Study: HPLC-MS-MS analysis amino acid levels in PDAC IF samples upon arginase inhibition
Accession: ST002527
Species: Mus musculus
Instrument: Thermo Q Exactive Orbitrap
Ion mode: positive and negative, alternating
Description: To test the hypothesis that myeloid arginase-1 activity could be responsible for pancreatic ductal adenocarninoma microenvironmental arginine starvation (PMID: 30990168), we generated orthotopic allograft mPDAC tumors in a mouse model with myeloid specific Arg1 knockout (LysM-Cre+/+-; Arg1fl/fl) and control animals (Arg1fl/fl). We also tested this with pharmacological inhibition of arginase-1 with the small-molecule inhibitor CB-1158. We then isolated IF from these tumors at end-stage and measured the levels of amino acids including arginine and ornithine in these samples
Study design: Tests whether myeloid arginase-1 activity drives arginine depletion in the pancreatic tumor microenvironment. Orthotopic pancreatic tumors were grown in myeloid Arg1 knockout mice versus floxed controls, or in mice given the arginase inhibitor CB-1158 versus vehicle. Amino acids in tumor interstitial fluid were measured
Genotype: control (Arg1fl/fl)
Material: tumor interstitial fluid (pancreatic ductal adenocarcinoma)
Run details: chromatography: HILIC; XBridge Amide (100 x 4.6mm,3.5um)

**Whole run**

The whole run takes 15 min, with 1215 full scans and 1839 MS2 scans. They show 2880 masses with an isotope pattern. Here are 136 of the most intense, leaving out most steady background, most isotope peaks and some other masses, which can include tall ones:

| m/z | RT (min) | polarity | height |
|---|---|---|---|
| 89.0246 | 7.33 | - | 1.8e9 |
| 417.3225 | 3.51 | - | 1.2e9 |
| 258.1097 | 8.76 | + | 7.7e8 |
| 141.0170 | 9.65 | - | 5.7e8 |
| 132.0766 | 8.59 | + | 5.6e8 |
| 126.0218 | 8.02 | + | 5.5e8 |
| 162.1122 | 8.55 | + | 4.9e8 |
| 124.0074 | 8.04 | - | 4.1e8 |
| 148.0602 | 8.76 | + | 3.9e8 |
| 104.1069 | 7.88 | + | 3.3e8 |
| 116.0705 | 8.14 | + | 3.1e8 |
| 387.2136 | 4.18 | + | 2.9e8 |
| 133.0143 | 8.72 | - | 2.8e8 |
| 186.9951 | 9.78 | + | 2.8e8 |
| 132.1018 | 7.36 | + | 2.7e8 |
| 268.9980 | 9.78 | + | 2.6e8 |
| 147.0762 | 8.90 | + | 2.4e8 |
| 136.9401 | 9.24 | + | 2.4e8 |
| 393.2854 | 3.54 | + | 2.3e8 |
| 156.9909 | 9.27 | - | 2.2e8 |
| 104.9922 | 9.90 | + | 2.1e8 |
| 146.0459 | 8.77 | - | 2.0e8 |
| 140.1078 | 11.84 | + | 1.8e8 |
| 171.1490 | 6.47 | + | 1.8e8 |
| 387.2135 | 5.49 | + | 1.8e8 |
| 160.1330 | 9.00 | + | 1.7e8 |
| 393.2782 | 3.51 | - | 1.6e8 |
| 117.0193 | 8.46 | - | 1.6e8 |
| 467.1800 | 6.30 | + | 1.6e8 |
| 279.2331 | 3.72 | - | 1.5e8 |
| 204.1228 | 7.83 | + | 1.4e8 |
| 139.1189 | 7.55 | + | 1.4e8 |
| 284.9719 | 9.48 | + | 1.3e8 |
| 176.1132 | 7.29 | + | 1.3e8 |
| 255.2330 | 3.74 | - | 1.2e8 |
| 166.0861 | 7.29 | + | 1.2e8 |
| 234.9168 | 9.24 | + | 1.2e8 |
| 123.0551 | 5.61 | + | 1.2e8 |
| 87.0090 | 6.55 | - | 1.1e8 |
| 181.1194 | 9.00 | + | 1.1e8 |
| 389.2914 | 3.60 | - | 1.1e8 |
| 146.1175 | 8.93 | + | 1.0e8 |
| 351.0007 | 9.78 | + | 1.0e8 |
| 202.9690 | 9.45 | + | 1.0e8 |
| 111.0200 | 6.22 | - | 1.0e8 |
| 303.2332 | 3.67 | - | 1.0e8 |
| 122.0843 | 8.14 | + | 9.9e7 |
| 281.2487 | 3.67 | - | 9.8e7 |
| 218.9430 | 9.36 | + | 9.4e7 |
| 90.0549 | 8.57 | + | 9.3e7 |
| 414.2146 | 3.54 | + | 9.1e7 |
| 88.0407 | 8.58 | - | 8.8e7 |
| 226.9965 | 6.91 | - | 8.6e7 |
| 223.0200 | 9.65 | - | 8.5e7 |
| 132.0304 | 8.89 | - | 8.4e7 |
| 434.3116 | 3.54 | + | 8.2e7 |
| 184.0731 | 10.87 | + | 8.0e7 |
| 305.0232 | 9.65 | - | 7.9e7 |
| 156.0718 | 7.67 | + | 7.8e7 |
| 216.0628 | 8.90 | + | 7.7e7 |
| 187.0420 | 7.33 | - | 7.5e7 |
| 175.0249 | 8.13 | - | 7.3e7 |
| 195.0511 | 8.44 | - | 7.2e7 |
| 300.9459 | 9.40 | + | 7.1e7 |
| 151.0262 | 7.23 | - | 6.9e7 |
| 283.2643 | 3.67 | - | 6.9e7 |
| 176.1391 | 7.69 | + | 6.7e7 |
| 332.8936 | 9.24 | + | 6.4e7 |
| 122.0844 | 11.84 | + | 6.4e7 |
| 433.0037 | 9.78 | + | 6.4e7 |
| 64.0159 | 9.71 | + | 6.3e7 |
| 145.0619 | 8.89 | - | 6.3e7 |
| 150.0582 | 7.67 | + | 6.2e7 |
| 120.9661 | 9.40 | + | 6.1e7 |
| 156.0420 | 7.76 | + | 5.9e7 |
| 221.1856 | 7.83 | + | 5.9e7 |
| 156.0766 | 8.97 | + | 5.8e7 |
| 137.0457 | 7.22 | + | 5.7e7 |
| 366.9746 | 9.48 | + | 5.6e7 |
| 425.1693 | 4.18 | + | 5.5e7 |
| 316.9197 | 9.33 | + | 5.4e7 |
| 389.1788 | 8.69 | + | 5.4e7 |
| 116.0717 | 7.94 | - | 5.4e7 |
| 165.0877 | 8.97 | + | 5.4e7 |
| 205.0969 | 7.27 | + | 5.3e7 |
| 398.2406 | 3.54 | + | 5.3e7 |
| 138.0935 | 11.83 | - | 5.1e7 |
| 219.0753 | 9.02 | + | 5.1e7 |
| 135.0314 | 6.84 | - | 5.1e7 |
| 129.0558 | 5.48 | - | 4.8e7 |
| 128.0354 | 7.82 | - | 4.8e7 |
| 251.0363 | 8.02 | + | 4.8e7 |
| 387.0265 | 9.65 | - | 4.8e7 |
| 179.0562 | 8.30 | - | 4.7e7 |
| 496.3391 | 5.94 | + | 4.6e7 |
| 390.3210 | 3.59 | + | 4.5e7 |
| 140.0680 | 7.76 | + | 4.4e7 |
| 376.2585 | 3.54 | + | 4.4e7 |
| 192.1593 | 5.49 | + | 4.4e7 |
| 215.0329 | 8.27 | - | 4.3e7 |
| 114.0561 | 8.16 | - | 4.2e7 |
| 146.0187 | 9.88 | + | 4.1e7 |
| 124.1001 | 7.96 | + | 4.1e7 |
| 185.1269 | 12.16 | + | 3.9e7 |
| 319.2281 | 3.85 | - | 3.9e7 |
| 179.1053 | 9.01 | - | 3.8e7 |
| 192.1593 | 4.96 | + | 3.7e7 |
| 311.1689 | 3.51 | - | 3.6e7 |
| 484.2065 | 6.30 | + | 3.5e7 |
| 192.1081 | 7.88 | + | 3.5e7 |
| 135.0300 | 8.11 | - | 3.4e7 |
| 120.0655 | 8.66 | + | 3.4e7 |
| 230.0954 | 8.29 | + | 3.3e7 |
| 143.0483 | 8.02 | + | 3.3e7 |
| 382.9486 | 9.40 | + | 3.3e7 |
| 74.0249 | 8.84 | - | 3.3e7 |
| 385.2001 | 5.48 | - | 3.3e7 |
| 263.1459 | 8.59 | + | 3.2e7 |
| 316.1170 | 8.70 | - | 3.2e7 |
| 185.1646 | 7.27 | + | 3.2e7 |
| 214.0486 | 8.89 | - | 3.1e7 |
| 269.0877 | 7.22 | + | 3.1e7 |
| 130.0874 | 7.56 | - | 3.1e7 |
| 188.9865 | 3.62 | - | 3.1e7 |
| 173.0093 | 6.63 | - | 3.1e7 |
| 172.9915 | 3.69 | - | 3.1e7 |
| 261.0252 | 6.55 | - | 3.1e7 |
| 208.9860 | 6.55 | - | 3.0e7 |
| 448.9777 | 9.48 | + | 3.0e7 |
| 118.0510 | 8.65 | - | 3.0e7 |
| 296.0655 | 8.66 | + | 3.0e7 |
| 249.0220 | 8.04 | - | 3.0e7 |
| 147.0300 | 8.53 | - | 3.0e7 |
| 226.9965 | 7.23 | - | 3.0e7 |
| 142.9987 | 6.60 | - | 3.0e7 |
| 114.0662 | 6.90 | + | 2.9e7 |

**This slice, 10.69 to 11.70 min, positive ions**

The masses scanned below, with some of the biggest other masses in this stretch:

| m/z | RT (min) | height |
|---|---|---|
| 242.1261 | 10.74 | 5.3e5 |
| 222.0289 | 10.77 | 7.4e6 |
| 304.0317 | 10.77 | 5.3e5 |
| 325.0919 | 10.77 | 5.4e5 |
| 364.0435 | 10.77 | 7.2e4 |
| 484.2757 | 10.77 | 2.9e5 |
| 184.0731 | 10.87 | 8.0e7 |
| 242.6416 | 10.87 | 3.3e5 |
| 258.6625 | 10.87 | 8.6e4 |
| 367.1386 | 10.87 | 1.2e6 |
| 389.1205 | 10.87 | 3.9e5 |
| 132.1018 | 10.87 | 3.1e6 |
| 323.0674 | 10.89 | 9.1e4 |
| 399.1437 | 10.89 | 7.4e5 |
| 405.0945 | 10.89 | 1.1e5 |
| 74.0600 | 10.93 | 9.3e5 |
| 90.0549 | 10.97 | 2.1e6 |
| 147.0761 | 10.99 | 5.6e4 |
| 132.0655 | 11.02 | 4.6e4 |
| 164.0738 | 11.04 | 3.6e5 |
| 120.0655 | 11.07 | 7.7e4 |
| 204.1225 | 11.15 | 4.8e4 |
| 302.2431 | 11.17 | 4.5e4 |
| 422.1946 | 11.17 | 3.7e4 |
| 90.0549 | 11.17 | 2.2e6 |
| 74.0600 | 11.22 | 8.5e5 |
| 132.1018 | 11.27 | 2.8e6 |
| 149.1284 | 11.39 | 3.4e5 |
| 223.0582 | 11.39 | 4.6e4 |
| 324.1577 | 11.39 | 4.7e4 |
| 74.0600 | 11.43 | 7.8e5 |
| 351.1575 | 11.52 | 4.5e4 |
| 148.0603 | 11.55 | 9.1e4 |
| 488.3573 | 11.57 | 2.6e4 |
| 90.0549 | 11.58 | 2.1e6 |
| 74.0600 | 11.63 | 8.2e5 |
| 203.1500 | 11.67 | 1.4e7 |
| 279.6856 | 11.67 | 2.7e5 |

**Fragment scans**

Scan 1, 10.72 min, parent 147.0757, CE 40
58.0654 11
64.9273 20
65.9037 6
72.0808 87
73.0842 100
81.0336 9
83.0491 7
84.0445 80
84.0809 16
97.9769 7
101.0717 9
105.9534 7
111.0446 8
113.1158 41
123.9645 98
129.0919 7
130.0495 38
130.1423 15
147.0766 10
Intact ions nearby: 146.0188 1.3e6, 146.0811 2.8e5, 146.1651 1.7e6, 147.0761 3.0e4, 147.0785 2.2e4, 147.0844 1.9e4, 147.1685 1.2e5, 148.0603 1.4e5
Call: The ion is C5H11N2O3+. This scan alone may not settle the call. Some main peaks are unassigned, so the spectrum may be mixed. The spectrum may be mixed.

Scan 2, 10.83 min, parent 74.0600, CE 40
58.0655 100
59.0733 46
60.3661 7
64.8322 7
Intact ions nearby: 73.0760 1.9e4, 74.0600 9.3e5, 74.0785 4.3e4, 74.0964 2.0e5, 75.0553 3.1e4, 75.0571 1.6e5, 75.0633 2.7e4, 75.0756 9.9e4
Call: The ion is C3H8NO+.

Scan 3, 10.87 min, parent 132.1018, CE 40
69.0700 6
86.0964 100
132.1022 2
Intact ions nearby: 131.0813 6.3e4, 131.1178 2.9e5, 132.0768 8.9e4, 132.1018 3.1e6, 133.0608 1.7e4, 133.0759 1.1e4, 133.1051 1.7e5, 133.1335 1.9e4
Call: Ion C6H14NO2+, likely [M+H]+ of C6H13NO2; structure open. Class: Carboxylic acids and derivatives.
Peaks:
  69.0700: C5H9+ (CH5NO2 lost)
  86.0964: C5H12N+ (CH2O2 lost)
  132.1022: C6H14NO2+ (precursor)
Candidates for C6H13NO2 [M+H]+, with the chance of each:
  Leucine, CC(C)CC(N)C(=O)O 34%
  Isoleucine, CCC(C)C(N)C(=O)O 7%
  Norleucine, CCCCC(N)C(=O)O 3%
  other 56%

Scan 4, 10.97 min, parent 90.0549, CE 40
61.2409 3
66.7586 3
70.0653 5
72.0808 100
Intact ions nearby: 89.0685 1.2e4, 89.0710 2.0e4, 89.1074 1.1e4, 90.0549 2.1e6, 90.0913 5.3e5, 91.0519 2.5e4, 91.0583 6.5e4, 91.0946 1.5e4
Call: The ion is C3H8NO2+. Some main peaks are unassigned, so the spectrum may be mixed.

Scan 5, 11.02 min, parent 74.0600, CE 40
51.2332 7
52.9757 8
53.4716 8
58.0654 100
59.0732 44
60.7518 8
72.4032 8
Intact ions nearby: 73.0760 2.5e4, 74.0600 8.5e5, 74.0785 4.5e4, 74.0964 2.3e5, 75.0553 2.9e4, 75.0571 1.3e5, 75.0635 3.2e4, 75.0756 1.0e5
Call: The ion is C3H8NO+.

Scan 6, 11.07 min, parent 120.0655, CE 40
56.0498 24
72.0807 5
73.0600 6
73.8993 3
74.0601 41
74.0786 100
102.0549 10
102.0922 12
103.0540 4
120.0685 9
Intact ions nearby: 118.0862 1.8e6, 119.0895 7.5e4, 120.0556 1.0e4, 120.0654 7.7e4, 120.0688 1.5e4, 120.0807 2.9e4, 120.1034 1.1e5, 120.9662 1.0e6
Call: The ion is C4H10NO3+. The spectrum may be mixed.

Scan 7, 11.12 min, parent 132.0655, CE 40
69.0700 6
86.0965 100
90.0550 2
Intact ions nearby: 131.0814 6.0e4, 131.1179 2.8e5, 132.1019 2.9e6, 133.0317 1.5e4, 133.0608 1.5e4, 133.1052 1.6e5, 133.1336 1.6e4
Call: The ion is C5H10NO3+. This scan alone may not settle the call. Some main peaks are unassigned, so the spectrum may be mixed. The spectrum may be mixed.

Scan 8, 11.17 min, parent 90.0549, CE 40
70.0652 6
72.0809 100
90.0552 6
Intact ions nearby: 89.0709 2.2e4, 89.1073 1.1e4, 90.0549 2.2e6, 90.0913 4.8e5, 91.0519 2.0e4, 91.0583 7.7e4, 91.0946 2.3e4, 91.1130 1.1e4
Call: The ion is C3H8NO2+. Some main peaks are unassigned, so the spectrum may be mixed.

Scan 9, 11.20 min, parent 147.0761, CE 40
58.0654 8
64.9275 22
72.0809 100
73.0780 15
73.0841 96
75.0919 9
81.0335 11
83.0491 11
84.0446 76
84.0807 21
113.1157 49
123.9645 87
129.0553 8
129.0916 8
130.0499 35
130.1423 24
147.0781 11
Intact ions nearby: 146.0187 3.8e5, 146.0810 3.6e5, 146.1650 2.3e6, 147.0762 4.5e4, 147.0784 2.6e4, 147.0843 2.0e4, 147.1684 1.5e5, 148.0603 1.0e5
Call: [M+H]+ of C5H10N2O3, probably Glutamine, NC(=O)CCC(N)C(=O)O. Some main peaks are unassigned, so the spectrum may be mixed. The spectrum may be mixed.

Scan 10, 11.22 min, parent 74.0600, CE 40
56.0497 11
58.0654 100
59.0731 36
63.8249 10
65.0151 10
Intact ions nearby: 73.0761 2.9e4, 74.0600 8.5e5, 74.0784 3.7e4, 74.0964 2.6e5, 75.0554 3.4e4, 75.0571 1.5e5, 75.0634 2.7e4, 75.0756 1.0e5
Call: Ion C3H8NO+, likely [M+H]+ of C3H7NO; structure open.

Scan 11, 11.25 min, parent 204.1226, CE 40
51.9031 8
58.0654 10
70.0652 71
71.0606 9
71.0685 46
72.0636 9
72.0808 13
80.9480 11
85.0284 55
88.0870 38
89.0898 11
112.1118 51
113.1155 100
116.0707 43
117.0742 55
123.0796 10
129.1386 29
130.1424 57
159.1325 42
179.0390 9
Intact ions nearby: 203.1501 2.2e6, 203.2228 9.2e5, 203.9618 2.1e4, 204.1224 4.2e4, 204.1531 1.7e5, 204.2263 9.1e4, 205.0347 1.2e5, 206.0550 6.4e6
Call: The ion is C9H18NO4+. This scan alone may not settle the call. Some main peaks are unassigned, so the spectrum may be mixed. The spectrum may be mixed.

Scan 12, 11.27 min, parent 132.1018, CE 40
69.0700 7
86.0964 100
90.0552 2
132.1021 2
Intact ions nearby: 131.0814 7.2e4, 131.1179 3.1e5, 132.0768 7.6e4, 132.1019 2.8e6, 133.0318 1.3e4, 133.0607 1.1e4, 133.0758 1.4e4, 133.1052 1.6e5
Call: Tentatively Isoleucine, CCC(C)C(N)C(=O)O or a related isomer (C6H13NO2, [M+H]+). Class: Carboxylic acids and derivatives.
Peaks:
  69.0700: C5H9+ (CH5NO2 lost)
  86.0964: C5H12N+ (CH2O2 lost)
  132.1021: C6H14NO2+ (precursor)
Candidates for C6H13NO2 [M+H]+, with the chance of each:
  Isoleucine, CCC(C)C(N)C(=O)O 26%
  Leucine, CC(C)CC(N)C(=O)O 9%
  Norleucine, CCCCC(N)C(=O)O 3%
  other 62%

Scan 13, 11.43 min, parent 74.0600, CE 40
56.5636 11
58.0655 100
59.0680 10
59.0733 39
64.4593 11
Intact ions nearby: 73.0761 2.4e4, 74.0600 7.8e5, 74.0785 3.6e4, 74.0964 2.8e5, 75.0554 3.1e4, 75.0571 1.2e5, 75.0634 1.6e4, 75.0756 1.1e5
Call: The ion is C3H8NO+.

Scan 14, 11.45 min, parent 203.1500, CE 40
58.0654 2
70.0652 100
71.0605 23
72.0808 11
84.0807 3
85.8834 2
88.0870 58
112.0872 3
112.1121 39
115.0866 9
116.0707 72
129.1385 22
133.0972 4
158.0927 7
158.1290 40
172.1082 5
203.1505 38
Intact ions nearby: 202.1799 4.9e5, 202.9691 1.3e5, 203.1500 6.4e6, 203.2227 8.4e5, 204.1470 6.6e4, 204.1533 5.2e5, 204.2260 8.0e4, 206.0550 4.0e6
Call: Tentatively Symmetric dimethylarginine, CN=C(NC)NCCCC(N)C(=O)O (C8H18N4O2, [M+H]+). Class: Carboxylic acids and derivatives.
Peaks:
  70.0652: C4H8N+ (C4H11N3O2 lost)
  71.0605: C3H7N2+ (C5H12N2O2 lost)
  72.0808: C4H10N+ (C4H9N3O2 lost)
  88.0870: C3H10N3+ (C5H9NO2 lost)
  112.1121: C7H14N+ (CH5N3O2 lost)
  115.0866: C5H11N2O+ (C3H8N2O lost)
  116.0707: C5H10NO2+ (C3H9N3 lost)
  129.1385: C7H17N2+ (CH2N2O2 lost)
  133.0972: C5H13N2O2+ (C3H6N2 lost)
  158.0927: C6H12N3O2+ (C2H7N lost)
  158.1290: C7H16N3O+ (CH3NO lost)
  172.1082: C7H14N3O2+ (CH5N lost)
  203.1505: C8H19N4O2+ (precursor)
Candidates for C8H18N4O2 [M+H]+, with the chance of each:
  Symmetric dimethylarginine, CN=C(NC)NCCCC(N)C(=O)O 52%
  N,N-dimethylarginine, [H]N=C(NCCCC(N)C(=O)O)N(C)C 12%
  other 36%

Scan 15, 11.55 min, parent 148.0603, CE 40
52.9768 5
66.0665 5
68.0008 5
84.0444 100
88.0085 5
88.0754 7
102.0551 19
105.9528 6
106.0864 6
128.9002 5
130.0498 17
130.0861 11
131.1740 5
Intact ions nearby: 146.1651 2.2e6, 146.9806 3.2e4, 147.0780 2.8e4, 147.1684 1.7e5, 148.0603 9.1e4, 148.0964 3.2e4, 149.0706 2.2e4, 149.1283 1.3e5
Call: [M+H]+ of C5H9NO4; probably glutamic acid, NC(CCC(=O)O)C(=O)O or a near isomer. Class: Carboxylic acids and derivatives.
Peaks:
  84.0444: C4H6NO+ (CH2O2 + H2O lost)
  102.0551: C4H8NO2+ (CH2O2 lost)
  130.0498: C5H8NO3+ (H2O lost)
Candidates for C5H9NO4 [M+H]+, with the chance of each:
  glutamic acid, NC(CCC(=O)O)C(=O)O 45%
  other 55%

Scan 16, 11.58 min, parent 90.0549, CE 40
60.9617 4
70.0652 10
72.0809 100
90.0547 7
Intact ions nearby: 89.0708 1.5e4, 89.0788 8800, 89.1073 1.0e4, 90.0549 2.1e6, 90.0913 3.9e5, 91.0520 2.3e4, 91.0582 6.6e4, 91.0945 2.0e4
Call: Tentative composition C3H8NO2+. Some main peaks are unassigned, so the spectrum may be mixed.

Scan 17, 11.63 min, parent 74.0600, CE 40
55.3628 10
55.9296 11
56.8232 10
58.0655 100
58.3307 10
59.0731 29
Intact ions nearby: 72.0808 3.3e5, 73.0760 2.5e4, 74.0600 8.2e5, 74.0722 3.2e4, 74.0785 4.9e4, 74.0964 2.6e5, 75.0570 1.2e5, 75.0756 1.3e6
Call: The ion is C3H8NO+.

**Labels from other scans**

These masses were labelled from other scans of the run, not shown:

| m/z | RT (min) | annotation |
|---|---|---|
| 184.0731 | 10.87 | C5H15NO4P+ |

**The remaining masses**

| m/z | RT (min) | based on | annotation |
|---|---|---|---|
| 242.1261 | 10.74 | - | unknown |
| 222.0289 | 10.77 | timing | probably [M+K]+ of the molecule that gives 184.0731 (C5H14NO4P) |
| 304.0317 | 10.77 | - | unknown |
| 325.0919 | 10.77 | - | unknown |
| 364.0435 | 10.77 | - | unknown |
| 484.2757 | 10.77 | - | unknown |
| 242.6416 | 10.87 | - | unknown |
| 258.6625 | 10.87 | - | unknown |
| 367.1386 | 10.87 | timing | probably [2M+H]+ of the molecule that gives 184.0731 (C5H14NO4P) |
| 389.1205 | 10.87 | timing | probably [2M+Na]+ of the molecule that gives 184.0731 (C5H14NO4P) |
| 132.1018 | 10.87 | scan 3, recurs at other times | probably C6H13NO2 [M+H]+ (perhaps background, or a peak's tail) |
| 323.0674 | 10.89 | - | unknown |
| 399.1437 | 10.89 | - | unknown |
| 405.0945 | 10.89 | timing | probably [2M+K]+ of the molecule that gives 184.0731 (C5H14NO4P) |
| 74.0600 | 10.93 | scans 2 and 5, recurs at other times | probably C3H8NO+ (perhaps background, or a peak's tail) |
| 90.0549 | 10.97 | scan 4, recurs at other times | probably C3H8NO2+ (the spectrum may be mixed) (perhaps background, or a peak's tail) |
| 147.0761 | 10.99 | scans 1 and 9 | likely Glutamine, C5H10N2O3 [M+H]+ (the spectrum may be mixed) |
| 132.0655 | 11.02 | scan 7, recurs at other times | probably C5H10NO3+ (the spectrum may be mixed) (perhaps background, or a peak's tail) |
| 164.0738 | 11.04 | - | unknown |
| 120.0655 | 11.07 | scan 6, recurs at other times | probably C4H10NO3+ (the spectrum may be mixed) (perhaps background, or a peak's tail) |
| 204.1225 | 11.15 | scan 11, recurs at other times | probably C9H18NO4+ (the spectrum may be mixed) (perhaps background, or a peak's tail) |
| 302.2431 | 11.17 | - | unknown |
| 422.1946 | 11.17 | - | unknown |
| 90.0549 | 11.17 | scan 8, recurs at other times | probably C3H8NO2+ (the spectrum may be mixed) (perhaps background, or a peak's tail) |
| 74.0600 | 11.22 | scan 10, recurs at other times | probably C3H7NO [M+H]+ (perhaps background, or a peak's tail) |
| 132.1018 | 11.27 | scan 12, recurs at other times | tentatively Isoleucine or an isomer, C6H13NO2 [M+H]+ (perhaps background, or a peak's tail) |
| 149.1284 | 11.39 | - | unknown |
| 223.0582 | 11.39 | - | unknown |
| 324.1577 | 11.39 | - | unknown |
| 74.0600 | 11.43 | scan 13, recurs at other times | probably C3H8NO+ (perhaps background, or a peak's tail) |
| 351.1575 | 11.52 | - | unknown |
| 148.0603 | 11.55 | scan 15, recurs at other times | likely glutamic acid or an isomer, C5H9NO4 [M+H]+ (perhaps background, or a peak's tail) |
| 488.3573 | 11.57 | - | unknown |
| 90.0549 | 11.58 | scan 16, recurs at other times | tentatively C3H8NO2+ (the spectrum may be mixed) (perhaps background, or a peak's tail) |
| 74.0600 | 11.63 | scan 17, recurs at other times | probably C3H8NO+ (perhaps background, or a peak's tail) |
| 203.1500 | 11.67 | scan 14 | tentatively Symmetric dimethylarginine, C8H18N4O2 [M+H]+ |
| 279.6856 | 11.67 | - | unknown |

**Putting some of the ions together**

- At 10.87 min, 5 masses probably come from one molecule, C5H14NO4P: 184.0731 [M+H]+, 222.0289 [M+K]+, 367.1386 [2M+H]+, 389.1205 [2M+Na]+ and 405.0945 [2M+K]+.